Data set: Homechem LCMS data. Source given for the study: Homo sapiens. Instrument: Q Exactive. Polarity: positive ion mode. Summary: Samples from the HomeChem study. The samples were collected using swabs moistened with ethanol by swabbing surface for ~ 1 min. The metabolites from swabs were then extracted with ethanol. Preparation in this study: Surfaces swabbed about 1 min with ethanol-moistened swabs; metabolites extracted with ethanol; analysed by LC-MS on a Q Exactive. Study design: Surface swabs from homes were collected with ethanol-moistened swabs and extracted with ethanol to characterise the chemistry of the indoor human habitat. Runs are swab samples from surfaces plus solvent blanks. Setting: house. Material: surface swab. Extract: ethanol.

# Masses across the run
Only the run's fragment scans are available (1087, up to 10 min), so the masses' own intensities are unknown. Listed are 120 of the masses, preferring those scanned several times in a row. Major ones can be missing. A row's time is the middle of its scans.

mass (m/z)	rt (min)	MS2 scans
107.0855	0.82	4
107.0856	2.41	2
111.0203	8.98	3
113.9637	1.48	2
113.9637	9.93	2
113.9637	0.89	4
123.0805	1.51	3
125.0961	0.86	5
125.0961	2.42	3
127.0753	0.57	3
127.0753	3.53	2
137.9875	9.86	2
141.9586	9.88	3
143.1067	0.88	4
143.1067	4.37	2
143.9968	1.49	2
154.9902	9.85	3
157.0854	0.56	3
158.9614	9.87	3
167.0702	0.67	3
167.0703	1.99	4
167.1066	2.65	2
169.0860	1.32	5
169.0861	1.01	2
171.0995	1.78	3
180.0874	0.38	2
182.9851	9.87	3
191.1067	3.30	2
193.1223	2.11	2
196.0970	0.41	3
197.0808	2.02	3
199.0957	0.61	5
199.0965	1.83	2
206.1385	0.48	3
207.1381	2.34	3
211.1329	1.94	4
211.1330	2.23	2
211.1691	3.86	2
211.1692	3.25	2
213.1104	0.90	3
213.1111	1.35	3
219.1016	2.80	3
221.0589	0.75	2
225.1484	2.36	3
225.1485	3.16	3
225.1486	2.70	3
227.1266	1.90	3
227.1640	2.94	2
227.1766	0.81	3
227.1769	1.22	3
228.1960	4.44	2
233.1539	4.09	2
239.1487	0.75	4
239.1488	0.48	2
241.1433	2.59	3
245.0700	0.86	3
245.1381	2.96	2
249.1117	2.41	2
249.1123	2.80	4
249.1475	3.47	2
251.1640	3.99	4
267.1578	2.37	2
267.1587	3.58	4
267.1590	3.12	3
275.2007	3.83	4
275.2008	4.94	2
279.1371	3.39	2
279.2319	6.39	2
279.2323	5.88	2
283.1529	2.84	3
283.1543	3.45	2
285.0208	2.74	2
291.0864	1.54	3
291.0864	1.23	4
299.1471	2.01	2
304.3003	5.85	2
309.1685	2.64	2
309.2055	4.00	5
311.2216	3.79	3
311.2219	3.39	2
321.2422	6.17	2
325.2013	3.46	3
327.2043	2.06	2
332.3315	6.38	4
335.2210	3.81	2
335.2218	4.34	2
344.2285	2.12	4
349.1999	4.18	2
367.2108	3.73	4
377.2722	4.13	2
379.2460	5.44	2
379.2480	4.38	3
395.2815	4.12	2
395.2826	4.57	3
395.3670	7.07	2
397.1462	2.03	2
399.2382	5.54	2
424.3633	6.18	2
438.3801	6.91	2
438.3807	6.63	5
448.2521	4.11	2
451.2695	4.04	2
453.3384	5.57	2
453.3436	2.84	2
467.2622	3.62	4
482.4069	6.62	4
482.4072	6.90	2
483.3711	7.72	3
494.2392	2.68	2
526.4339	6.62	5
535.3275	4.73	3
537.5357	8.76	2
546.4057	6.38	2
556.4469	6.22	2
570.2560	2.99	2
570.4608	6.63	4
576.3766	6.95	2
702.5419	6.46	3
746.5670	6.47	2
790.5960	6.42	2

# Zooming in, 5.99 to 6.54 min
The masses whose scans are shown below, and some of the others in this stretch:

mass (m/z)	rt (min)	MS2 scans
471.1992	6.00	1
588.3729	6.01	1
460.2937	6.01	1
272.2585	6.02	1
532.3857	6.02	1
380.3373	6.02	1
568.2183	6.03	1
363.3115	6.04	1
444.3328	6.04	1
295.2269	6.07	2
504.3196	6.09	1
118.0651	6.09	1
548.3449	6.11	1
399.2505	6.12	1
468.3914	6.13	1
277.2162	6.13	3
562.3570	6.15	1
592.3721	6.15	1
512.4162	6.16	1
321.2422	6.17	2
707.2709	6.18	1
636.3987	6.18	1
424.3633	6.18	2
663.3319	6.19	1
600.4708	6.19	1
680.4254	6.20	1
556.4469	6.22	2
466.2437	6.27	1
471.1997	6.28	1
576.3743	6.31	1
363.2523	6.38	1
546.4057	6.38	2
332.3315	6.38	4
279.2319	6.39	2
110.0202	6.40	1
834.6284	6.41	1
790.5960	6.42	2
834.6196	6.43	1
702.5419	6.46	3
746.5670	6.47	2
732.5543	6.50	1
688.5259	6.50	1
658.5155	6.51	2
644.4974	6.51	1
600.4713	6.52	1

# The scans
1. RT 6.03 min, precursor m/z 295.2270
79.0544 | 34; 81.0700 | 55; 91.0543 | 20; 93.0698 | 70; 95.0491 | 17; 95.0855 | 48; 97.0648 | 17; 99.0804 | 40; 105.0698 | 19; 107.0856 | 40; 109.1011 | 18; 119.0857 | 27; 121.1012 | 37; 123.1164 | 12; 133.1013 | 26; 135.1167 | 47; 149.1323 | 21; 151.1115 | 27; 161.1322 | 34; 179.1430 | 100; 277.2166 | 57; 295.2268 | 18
Ion C18H31O3+, likely [M+H]+ of C18H30O3; structure open.
Peak formulas, by exact mass: 295.2268 C18H31O3+ precursor; 277.2166 C18H29O2+ (H2O lost); 179.1430 C12H19O+ (C6H12O2 lost); 161.1322 C12H17+ (C6H14O3 lost); 151.1115 C10H15O+ (C8H16O2 lost); 149.1323 C11H17+ (C7H14O3 lost); 135.1167 C10H15+ (C8H16O3 lost); 133.1013 C10H13+ (C8H18O3 lost); 123.1164 C9H15+ (C9H16O3 lost); 121.1012 C9H13+ (C9H18O3 lost); 119.0857 C9H11+ (C9H20O3 lost); 109.1011 C8H13+ (C10H18O3 lost); 107.0856 C8H11+ (C10H20O3 lost); 105.0698 C8H9+ (C10H22O3 lost); 99.0804 C6H11O+ (C12H20O2 lost); 97.0648 C6H9O+ (C12H22O2 lost); 95.0855 C7H11+; 95.0491 C6H7O+; 93.0698 C7H9+; 91.0543 C7H7+; 81.0700 C6H9+; 79.0544 C6H7+

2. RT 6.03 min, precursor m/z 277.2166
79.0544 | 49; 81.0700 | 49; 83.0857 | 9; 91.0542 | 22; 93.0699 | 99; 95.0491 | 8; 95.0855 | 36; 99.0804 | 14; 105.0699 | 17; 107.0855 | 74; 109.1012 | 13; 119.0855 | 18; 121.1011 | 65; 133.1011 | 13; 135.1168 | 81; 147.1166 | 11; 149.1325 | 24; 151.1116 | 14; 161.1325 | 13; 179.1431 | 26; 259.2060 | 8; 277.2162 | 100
Ion formula C18H29O2+; adduct and structure open.
Peak formulas, by exact mass: 277.2162 C18H29O2+ precursor; 259.2060 C18H27O+ (H2O lost); 179.1431 C12H19O+ (C6H10O lost); 161.1325 C12H17+ (C6H12O2 lost); 151.1116 C10H15O+ (C8H14O lost); 149.1325 C11H17+ (C7H12O2 lost); 147.1166 C11H15+ (C7H14O2 lost); 135.1168 C10H15+ (C8H14O2 lost); 133.1011 C10H13+ (C8H16O2 lost); 121.1011 C9H13+ (C9H16O2 lost); 119.0855 C9H11+ (C9H18O2 lost); 109.1012 C8H13+ (C10H16O2 lost); 107.0855 C8H11+ (C10H18O2 lost); 105.0699 C8H9+ (C10H20O2 lost); 99.0804 C6H11O+ (C12H18O lost); 95.0855 C7H11+ (C11H18O2 lost); 95.0491 C6H7O+ (C12H22O lost); 93.0699 C7H9+ (C11H20O2 lost); 91.0542 C7H7+ (C11H22O2 lost); 83.0857 C6H11+ (C12H18O2 lost); 81.0700 C6H9+ (C12H20O2 lost); 79.0544 C6H7+ (C12H22O2 lost)

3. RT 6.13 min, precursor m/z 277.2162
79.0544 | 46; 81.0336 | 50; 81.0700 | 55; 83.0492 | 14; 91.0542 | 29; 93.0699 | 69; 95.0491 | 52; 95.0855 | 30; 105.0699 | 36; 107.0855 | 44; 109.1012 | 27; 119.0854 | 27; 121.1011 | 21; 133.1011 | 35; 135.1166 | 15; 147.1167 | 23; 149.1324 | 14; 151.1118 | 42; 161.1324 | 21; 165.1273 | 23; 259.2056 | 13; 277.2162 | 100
Ion formula C18H29O2+; adduct and structure open.
Peak formulas, by exact mass: 277.2162 C18H29O2+ precursor; 259.2056 C18H27O+ (H2O lost); 165.1273 C11H17O+ (C7H12O lost); 161.1324 C12H17+ (C6H12O2 lost); 151.1118 C10H15O+ (C8H14O lost); 149.1324 C11H17+ (C7H12O2 lost); 147.1167 C11H15+ (C7H14O2 lost); 135.1166 C10H15+ (C8H14O2 lost); 133.1011 C10H13+ (C8H16O2 lost); 121.1011 C9H13+ (C9H16O2 lost); 119.0854 C9H11+ (C9H18O2 lost); 109.1012 C8H13+ (C10H16O2 lost); 107.0855 C8H11+ (C10H18O2 lost); 105.0699 C8H9+ (C10H20O2 lost); 95.0855 C7H11+ (C11H18O2 lost); 95.0491 C6H7O+ (C12H22O lost); 93.0699 C7H9+ (C11H20O2 lost); 91.0542 C7H7+ (C11H22O2 lost); 83.0492 C5H7O+ (C13H22O lost); 81.0700 C6H9+ (C12H20O2 lost); 81.0336 C5H5O+ (C13H24O lost); 79.0544 C6H7+ (C12H22O2 lost)

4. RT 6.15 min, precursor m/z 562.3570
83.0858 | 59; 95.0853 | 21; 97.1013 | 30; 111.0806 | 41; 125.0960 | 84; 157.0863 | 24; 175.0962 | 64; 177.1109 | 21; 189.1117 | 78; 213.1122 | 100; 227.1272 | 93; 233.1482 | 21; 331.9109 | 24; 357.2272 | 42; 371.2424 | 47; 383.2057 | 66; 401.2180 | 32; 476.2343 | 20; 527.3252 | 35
Best ion formula, uncertain: C28H52NO10+.
Peak formulas, by exact mass: 401.2180 C20H33O8+ (C8H19NO2 lost); 371.2424 C20H35O6+ (C8H17NO4 lost); 357.2272 C19H33O6+; 227.1272 C12H19O4+; 213.1122 C11H17O4+; 189.1117 C9H17O4+; 175.0962 C8H15O4+; 157.0863 C8H13O3+; 125.0960 C8H13O+; 111.0806 C7H11O+; 97.1013 C7H13+; 95.0853 C7H11+; 83.0858 C6H11+

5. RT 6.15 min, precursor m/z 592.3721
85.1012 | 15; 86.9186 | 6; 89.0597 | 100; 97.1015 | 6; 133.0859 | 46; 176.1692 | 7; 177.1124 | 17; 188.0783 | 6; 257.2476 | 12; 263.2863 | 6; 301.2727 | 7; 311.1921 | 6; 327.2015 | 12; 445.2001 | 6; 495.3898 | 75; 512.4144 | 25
Tentatively CCCCCCCCCCCCOCCOCCOCCOCCOCCOCCOCCOS(=O)(=O)O or a related isomer (C26H54O11S, [M+NH4]+).
Peak formulas, by exact mass: 495.3898 C26H55O8+ (H3NO3S lost); 327.2015 C14H31O8+; 301.2727 C18H37O3+; 257.2476 C16H33O2+; 177.1124 C8H17O4+; 133.0859 C6H13O3+; 97.1015 C7H13+; 89.0597 C4H9O2+; 85.1012 C6H13+

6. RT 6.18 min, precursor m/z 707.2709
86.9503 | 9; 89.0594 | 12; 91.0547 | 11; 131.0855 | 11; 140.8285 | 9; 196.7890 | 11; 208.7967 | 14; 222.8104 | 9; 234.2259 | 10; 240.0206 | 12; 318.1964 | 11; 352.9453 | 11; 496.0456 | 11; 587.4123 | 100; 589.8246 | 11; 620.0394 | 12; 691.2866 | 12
Small ions: 131.0855 C10H11+, 91.0547 C7H7+, 89.0594 C4H9O2+.

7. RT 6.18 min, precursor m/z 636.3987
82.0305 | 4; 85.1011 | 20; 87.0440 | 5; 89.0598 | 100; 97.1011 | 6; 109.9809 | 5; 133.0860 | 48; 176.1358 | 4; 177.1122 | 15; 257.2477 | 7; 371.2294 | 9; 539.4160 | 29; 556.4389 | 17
[M+NH4]+ of C28H58O12S; probably CCCCCCCCCCCCOCCOCCOCCOCCOCCOCCOCCOCCOS(=O)(=O)O or a near isomer.
Peak formulas, by exact mass: 539.4160 C28H59O9+ (H3NO3S lost); 257.2477 C16H33O2+; 177.1122 C8H17O4+; 133.0860 C6H13O3+; 97.1011 C7H13+; 89.0598 C4H9O2+; 87.0440 C4H7O2+; 85.1011 C6H13+

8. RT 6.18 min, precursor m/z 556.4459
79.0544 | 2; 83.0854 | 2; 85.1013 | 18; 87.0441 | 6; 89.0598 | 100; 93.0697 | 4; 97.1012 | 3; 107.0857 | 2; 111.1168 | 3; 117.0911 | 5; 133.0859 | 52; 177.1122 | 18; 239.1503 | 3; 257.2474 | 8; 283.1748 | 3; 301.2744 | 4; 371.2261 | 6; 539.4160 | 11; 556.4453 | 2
Small ions: 133.0859 C6H13O3+, 117.0911 C6H13O2+, 89.0598 C4H9O2+, 87.0441 C4H7O2+, 85.1013 C6H13+.

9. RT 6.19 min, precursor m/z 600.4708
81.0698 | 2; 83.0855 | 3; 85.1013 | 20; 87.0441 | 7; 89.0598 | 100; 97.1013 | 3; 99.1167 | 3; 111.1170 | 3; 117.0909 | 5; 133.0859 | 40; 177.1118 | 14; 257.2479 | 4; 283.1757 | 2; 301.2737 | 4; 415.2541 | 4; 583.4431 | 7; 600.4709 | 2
[M+NH4]+ of C30H62O10. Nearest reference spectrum Polidocanol, CCCCCCCCCCCCOCCOCCOCCOCCOCCOCCOCCOCCOCCO; the fit is partial, so an isomer is as likely. The spectrum does not place double bonds or branches.
Peak formulas, by exact mass: 600.4709 C30H66NO10+ precursor; 583.4431 C30H63O10+ (NH3 lost); 415.2541 C18H39O10+ (C12H27N lost); 301.2737 C18H37O3+; 283.1757 C12H27O7+; 257.2479 C16H33O2+; 177.1118 C8H17O4+; 133.0859 C6H13O3+; 117.0909 C6H13O2+; 111.1170 C8H15+; 99.1167 C7H15+; 97.1013 C7H13+; 89.0598 C4H9O2+; 87.0441 C4H7O2+; 85.1013 C6H13+; 83.0855 C6H11+

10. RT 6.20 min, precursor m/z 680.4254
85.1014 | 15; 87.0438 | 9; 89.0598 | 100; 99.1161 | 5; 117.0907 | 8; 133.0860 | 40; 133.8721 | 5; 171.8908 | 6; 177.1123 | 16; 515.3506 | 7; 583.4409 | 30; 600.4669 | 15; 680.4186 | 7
Tentatively CCCCCCCCCCCCOCCOCCOCCOCCOCCOCCOCCOCCOCCOS(=O)(=O)O or a related isomer (C30H62O13S, [M+NH4]+). Class: Organic sulfuric acids and derivatives.
Peak formulas, by exact mass: 680.4186 C30H66NO13S+ precursor; 583.4409 C30H63O10+ (H3NO3S lost); 177.1123 C8H17O4+; 133.0860 C6H13O3+; 117.0907 C6H13O2+; 99.1161 C7H15+; 89.0598 C4H9O2+; 87.0438 C4H7O2+; 85.1014 C6H13+

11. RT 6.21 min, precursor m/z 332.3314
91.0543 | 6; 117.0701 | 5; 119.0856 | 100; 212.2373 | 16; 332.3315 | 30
Ion formula C23H42N+; adduct and structure open. Class: Benzene and substituted derivatives.
Peak formulas, by exact mass: 332.3315 C23H42N+ precursor; 212.2373 C14H30N+ (C9H12 lost); 119.0856 C9H11+; 117.0701 C9H9+; 91.0543 C7H7+

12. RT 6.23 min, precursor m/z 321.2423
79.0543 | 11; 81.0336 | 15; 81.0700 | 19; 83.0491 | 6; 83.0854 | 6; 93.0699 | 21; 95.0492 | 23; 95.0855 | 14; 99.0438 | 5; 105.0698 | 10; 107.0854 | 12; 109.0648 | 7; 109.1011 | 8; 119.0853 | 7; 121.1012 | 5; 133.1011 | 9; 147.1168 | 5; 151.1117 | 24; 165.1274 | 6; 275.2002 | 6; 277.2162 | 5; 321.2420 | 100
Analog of FA 18:3;O; mass difference +26.0157, +C2H2. That gives C20H32O3 ([M+H]+). Most simply C2H2 more (two carbons and a double bond), position undetermined. The scaffold is a hypothesis.
Peak formulas, by exact mass: 321.2420 C20H33O3+ precursor; 277.2162 C18H29O2+ (C2H4O lost); 165.1274 C11H17O+ (C9H16O2 lost); 151.1117 C10H15O+ (C10H18O2 lost); 147.1168 C11H15+ (C9H18O3 lost); 133.1011 C10H13+ (C10H20O3 lost); 121.1012 C9H13+; 119.0853 C9H11+; 109.1011 C8H13+; 109.0648 C7H9O+; 107.0854 C8H11+; 105.0698 C8H9+; 95.0855 C7H11+; 95.0492 C6H7O+; 93.0699 C7H9+; 83.0854 C6H11+; 83.0491 C5H7O+; 81.0700 C6H9+; 81.0336 C5H5O+; 79.0543 C6H7+

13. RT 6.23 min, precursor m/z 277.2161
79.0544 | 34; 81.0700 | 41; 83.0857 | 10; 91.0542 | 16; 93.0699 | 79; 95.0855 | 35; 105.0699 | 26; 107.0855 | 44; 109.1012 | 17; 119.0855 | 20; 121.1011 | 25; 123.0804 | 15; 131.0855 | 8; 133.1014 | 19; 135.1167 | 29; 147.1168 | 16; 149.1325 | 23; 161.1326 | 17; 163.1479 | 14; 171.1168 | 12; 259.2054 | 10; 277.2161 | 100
Ion formula C18H29O2+; adduct and structure open.
Peak formulas, by exact mass: 277.2161 C18H29O2+ precursor; 259.2054 C18H27O+ (H2O lost); 163.1479 C12H19+ (C6H10O2 lost); 161.1326 C12H17+ (C6H12O2 lost); 149.1325 C11H17+ (C7H12O2 lost); 147.1168 C11H15+ (C7H14O2 lost); 135.1167 C10H15+ (C8H14O2 lost); 133.1014 C10H13+ (C8H16O2 lost); 131.0855 C10H11+ (C8H18O2 lost); 123.0804 C8H11O+ (C10H18O lost); 121.1011 C9H13+ (C9H16O2 lost); 119.0855 C9H11+ (C9H18O2 lost); 109.1012 C8H13+ (C10H16O2 lost); 107.0855 C8H11+ (C10H18O2 lost); 105.0699 C8H9+ (C10H20O2 lost); 95.0855 C7H11+ (C11H18O2 lost); 93.0699 C7H9+ (C11H20O2 lost); 91.0542 C7H7+ (C11H22O2 lost); 83.0857 C6H11+ (C12H18O2 lost); 81.0700 C6H9+ (C12H20O2 lost); 79.0544 C6H7+ (C12H22O2 lost)

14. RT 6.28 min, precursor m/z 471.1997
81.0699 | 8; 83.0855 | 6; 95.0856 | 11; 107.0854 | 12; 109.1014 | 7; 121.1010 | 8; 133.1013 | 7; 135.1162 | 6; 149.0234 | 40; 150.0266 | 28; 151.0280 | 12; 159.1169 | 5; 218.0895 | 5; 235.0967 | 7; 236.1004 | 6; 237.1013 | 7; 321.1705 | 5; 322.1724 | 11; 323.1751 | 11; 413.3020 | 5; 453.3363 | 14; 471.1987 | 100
Best ion formula, uncertain: C24H32NaO8+. This ion alone may not settle the call.
Peak formulas, by exact mass: 471.1987 C24H32NaO8+ precursor; 321.1705 C18H25O5+ (C6H7NaO3 lost); 235.0967 C13H15O4+; 159.1169 C12H15+; 149.0234 C8H5O3+; 135.1162 C10H15+; 133.1013 C10H13+; 121.1010 C9H13+; 109.1014 C8H13+; 107.0854 C8H11+; 95.0856 C7H11+; 83.0855 C6H11+; 81.0699 C6H9+

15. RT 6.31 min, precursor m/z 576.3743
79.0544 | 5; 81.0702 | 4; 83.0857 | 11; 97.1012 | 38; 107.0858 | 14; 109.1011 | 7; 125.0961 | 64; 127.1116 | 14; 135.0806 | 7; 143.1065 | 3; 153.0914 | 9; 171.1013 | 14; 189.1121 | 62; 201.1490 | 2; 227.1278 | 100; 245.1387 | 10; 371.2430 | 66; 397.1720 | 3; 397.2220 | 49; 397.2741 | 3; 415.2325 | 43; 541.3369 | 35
Best ion formula, uncertain: C29H54NO10+.
Peak formulas, by exact mass: 541.3369 C29H49O9+ (H2O + NH3 lost); 415.2325 C21H35O8+ (C8H19NO2 lost); 371.2430 C20H35O6+; 245.1387 C12H21O5+; 227.1278 C12H19O4+; 189.1121 C9H17O4+; 171.1013 C9H15O3+; 153.0914 C9H13O2+; 135.0806 C9H11O+; 127.1116 C8H15O+; 125.0961 C8H13O+; 109.1011 C8H13+; 107.0858 C8H11+; 97.1012 C7H13+; 83.0857 C6H11+; 81.0702 C6H9+; 79.0544 C6H7+

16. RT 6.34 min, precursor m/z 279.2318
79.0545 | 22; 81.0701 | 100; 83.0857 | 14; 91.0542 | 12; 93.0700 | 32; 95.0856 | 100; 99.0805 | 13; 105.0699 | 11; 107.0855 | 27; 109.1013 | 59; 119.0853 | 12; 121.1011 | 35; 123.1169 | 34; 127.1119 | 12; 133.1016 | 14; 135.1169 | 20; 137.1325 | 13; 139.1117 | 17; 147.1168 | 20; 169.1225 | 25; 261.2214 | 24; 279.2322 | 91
Ion formula C18H31O2+; adduct and structure open. Class: Fatty Acyls.
Peak formulas, by exact mass: 279.2322 C18H31O2+ precursor; 261.2214 C18H29O+ (H2O lost); 169.1225 C10H17O2+ (C8H14 lost); 147.1168 C11H15+ (C7H16O2 lost); 139.1117 C9H15O+ (C9H16O lost); 137.1325 C10H17+ (C8H14O2 lost); 135.1169 C10H15+ (C8H16O2 lost); 133.1016 C10H13+ (C8H18O2 lost); 127.1119 C8H15O+ (C10H16O lost); 123.1169 C9H15+ (C9H16O2 lost); 121.1011 C9H13+ (C9H18O2 lost); 119.0853 C9H11+ (C9H20O2 lost); 109.1013 C8H13+ (C10H18O2 lost); 107.0855 C8H11+ (C10H20O2 lost); 105.0699 C8H9+ (C10H22O2 lost); 99.0805 C6H11O+ (C12H20O lost); 95.0856 C7H11+ (C11H20O2 lost); 93.0700 C7H9+ (C11H22O2 lost); 91.0542 C7H7+ (C11H24O2 lost); 83.0857 C6H11+ (C12H20O2 lost); 81.0701 C6H9+ (C12H22O2 lost); 79.0545 C6H7+

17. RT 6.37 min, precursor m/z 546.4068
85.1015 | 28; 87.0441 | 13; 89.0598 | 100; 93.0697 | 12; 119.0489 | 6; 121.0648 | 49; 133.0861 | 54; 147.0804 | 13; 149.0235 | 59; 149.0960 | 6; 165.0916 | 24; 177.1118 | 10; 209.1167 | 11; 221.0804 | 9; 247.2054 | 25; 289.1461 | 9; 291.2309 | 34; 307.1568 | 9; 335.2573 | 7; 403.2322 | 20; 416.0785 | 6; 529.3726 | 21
Small ions: 165.0916 C10H13O2+, 149.0960 C10H13O+, 133.0861 C6H13O3+, 121.0648 C8H9O+, 93.0697 C7H9+, 89.0598 C4H9O2+, 87.0441 C4H7O2+, 85.1015 C6H13+.

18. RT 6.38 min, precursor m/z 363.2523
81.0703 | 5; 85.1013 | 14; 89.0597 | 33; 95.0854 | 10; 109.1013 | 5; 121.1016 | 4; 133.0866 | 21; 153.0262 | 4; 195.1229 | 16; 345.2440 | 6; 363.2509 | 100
Small ions: 121.1016 C9H13+, 109.1013 C8H13+, 95.0854 C7H11+, 89.0597 C4H9O2+, 85.1013 C6H13+, 81.0703 C6H9+.

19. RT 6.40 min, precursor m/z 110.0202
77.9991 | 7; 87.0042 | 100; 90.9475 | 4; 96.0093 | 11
Likely inorganic or metal-containing ion.

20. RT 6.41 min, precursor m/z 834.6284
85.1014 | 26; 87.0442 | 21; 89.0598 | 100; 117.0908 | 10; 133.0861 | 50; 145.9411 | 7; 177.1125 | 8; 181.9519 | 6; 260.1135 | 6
Small ions: 133.0861 C6H13O3+, 117.0908 C6H13O2+, 89.0598 C4H9O2+, 87.0442 C4H7O2+, 85.1014 C6H13+.

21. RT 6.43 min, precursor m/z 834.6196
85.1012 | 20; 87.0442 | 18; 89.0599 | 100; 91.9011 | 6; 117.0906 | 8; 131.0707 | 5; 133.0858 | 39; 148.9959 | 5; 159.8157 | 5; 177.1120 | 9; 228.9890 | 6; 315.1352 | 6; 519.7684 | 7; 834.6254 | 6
Small ions: 133.0858 C6H13O3+, 131.0707 C6H11O3+, 117.0906 C6H13O2+, 89.0599 C4H9O2+, 87.0442 C4H7O2+, 85.1012 C6H13+.

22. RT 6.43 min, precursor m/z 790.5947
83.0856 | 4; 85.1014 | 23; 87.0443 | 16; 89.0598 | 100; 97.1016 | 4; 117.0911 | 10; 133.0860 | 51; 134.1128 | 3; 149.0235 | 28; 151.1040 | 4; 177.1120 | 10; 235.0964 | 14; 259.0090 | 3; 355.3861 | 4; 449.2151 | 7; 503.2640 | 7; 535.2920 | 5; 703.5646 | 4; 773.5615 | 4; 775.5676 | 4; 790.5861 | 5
Small ions: 133.0860 C6H13O3+, 117.0911 C6H13O2+, 89.0598 C4H9O2+, 87.0443 C4H7O2+, 85.1014 C6H13+.

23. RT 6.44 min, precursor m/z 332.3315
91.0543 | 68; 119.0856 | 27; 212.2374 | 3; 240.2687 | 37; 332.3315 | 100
[M]+ of C23H42N: Benzyl-dimethyl-tetradecylammonium, CCCCCCCCCCCCCC[N+](C)(C)Cc1ccccc1, or an isomer much like it.
Peak formulas, by exact mass: 332.3315 C23H42N+ precursor; 240.2687 C16H34N+ (C7H8 lost); 212.2374 C14H30N+ (C9H12 lost); 119.0856 C9H11+; 91.0543 C7H7+

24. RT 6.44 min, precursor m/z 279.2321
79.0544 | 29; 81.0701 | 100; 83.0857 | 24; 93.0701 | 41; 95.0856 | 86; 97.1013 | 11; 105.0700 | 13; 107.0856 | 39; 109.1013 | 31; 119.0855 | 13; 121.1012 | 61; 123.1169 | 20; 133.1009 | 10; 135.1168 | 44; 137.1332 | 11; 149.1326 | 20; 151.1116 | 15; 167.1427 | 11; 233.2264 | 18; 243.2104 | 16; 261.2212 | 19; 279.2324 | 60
Ion formula C18H31O2+; adduct and structure open.
Peak formulas, by exact mass: 279.2324 C18H31O2+ precursor; 261.2212 C18H29O+ (H2O lost); 243.2104 C18H27+ (2 H2O lost); 233.2264 C17H29+ (CH2O2 lost); 167.1427 C11H19O+ (C7H12O lost); 151.1116 C10H15O+ (C8H16O lost); 149.1326 C11H17+ (C7H14O2 lost); 137.1332 C10H17+ (C8H14O2 lost); 135.1168 C10H15+ (C8H16O2 lost); 133.1009 C10H13+ (C8H18O2 lost); 123.1169 C9H15+ (C9H16O2 lost); 121.1012 C9H13+ (C9H18O2 lost); 119.0855 C9H11+ (C9H20O2 lost); 109.1013 C8H13+ (C10H18O2 lost); 107.0856 C8H11+ (C10H20O2 lost); 105.0700 C8H9+ (C10H22O2 lost); 97.1013 C7H13+ (C11H18O2 lost); 95.0856 C7H11+ (C11H20O2 lost); 93.0701 C7H9+ (C11H22O2 lost); 83.0857 C6H11+ (C12H20O2 lost); 81.0701 C6H9+ (C12H22O2 lost); 79.0544 C6H7+

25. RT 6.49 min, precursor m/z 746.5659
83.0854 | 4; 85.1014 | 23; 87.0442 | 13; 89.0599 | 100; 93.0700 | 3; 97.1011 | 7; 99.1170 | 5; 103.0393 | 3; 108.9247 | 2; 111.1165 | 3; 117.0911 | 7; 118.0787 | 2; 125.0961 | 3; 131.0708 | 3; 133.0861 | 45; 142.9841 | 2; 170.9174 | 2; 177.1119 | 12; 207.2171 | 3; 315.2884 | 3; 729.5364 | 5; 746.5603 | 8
Best ion formula, uncertain: C37H80NO13+. A better scan would help confirm this.
Peak formulas, by exact mass: 746.5603 C37H80NO13+ precursor; 729.5364 C37H77O13+ (NH3 lost); 177.1119 C8H17O4+; 133.0861 C6H13O3+; 117.0911 C6H13O2+; 99.1170 C7H15+; 97.1011 C7H13+; 89.0599 C4H9O2+; 87.0442 C4H7O2+; 85.1014 C6H13+

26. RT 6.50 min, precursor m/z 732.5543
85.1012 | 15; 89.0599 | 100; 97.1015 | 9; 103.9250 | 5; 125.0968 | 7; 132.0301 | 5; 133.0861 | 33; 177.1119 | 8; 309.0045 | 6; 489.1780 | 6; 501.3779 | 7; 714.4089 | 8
Best ion formula, uncertain: C40H79NO8P+. This spectrum alone may not be enough to confirm it.
Peak formulas, by exact mass: 125.0968 C8H13O+; 97.1015 C7H13+; 85.1012 C6H13+
Structure candidates for C40H75O8P [M+NH4]+, most likely first: CCCCCC=CCC=CCCCCCCCC(=O)OC(COC(=O)CCCCCCCCCCCCCCC)COP(=O)(O)OCCC 0.19; CCCCCC=CCC=CCCCCCCCCCC(=O)OC(COC(=O)CCCCCCCCCCCCCCC)COP(=O)(O)OC 0.08; CCCCCCCCC=CCCCCCCCC(=O)OCC(COP(=O)(O)OC)OC(=O)CCCCCCCC=CCCCCCCCC 0.06; not listed 0.67

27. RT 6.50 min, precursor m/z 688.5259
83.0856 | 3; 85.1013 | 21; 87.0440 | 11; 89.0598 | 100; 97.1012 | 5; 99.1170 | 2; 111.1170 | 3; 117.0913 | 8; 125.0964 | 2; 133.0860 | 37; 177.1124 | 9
Small ions: 133.0860 C6H13O3+, 117.0913 C6H13O2+, 89.0598 C4H9O2+, 87.0440 C4H7O2+, 85.1013 C6H13+.

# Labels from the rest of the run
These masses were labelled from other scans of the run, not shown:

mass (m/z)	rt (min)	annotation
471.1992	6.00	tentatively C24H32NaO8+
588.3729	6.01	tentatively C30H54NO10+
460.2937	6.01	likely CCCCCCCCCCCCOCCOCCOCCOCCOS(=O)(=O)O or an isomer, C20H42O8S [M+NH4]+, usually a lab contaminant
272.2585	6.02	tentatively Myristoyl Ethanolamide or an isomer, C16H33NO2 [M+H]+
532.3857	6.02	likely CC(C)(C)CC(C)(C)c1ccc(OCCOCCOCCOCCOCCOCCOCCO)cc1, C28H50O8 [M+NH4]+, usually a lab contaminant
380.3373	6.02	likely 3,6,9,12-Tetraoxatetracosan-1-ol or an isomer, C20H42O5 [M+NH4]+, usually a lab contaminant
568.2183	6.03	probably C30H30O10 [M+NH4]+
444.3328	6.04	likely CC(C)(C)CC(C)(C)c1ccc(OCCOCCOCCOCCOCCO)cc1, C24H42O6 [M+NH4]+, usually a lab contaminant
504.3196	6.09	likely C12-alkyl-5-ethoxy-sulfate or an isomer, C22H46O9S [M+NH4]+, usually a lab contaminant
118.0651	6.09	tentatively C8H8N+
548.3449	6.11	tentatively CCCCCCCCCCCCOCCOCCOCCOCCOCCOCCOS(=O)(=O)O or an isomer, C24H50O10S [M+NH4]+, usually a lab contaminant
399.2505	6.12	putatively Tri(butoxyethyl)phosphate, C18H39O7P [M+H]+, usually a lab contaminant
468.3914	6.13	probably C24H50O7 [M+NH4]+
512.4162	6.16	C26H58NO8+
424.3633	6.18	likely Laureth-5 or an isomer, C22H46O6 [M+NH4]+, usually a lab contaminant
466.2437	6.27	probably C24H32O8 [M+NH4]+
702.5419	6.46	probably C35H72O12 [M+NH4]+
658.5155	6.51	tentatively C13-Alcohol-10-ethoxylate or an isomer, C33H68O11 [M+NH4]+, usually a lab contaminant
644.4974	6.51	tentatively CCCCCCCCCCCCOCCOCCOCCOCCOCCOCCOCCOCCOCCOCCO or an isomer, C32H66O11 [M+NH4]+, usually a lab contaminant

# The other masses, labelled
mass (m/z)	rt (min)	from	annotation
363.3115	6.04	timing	probably [M+H]+ of the molecule that gives 380.3373 (likely 3,6,9,12-Tetraoxatetracosan-1-ol or an isomer), usually a lab contaminant
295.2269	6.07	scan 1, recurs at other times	probably C18H30O3 [M+H]+ (perhaps background, or a peak's tail)
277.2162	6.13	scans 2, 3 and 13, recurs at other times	C18H29O2+ (perhaps background, or a peak's tail)
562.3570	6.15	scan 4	tentatively C28H52NO10+
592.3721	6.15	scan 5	tentatively CCCCCCCCCCCCOCCOCCOCCOCCOCCOCCOCCOS(=O)(=O)O or an isomer, C26H54O11S [M+NH4]+, usually a lab contaminant
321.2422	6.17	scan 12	probably C20H32O3 [M+H]+
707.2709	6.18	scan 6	unknown
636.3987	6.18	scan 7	likely CCCCCCCCCCCCOCCOCCOCCOCCOCCOCCOCCOCCOS(=O)(=O)O or an isomer, C28H58O12S [M+NH4]+, usually a lab contaminant
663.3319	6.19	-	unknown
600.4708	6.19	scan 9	tentatively Polidocanol or an isomer, C30H62O10 [M+NH4]+, usually a lab contaminant
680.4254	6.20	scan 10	tentatively CCCCCCCCCCCCOCCOCCOCCOCCOCCOCCOCCOCCOCCOS(=O)(=O)O or an isomer, C30H62O13S [M+NH4]+, usually a lab contaminant
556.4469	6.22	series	likely an ethoxylated polymer, in a series with steps of C2H4O
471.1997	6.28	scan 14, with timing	probably [M+Na]+ of the molecule that gives 466.2437 (C24H32O8)
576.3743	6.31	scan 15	tentatively C29H54NO10+
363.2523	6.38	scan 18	unknown
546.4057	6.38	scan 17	unknown
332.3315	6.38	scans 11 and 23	Benzyl-dimethyl-tetradecylammonium or an isomer, C23H42N [M]+, usually a lab contaminant
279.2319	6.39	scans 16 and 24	C18H31O2+
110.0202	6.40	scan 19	probably an inorganic or metal-containing ion
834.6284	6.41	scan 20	unknown
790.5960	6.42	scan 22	unknown
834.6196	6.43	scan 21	unknown
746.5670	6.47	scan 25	tentatively C37H80NO13+
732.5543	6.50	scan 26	tentatively C40H79NO8P+, in a PEG-type series, so probably a contaminant
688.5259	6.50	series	likely an ethoxylated polymer, in a series with steps of C2H4O
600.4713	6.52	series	likely an ethoxylated polymer, in a series with steps of C2H4O

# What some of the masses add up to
- At 6.02 min, 2 masses probably come from one molecule, likely 3,6,9,12-Tetraoxatetracosan-1-ol or an isomer (C20H42O5), usually a lab contaminant: 380.3373 [M+NH4]+ and 363.3115 [M+H]+.
- At 6.27 min, 2 masses probably come from one molecule, C24H32O8: 466.2437 [M+NH4]+ and 471.1997 [M+Na]+.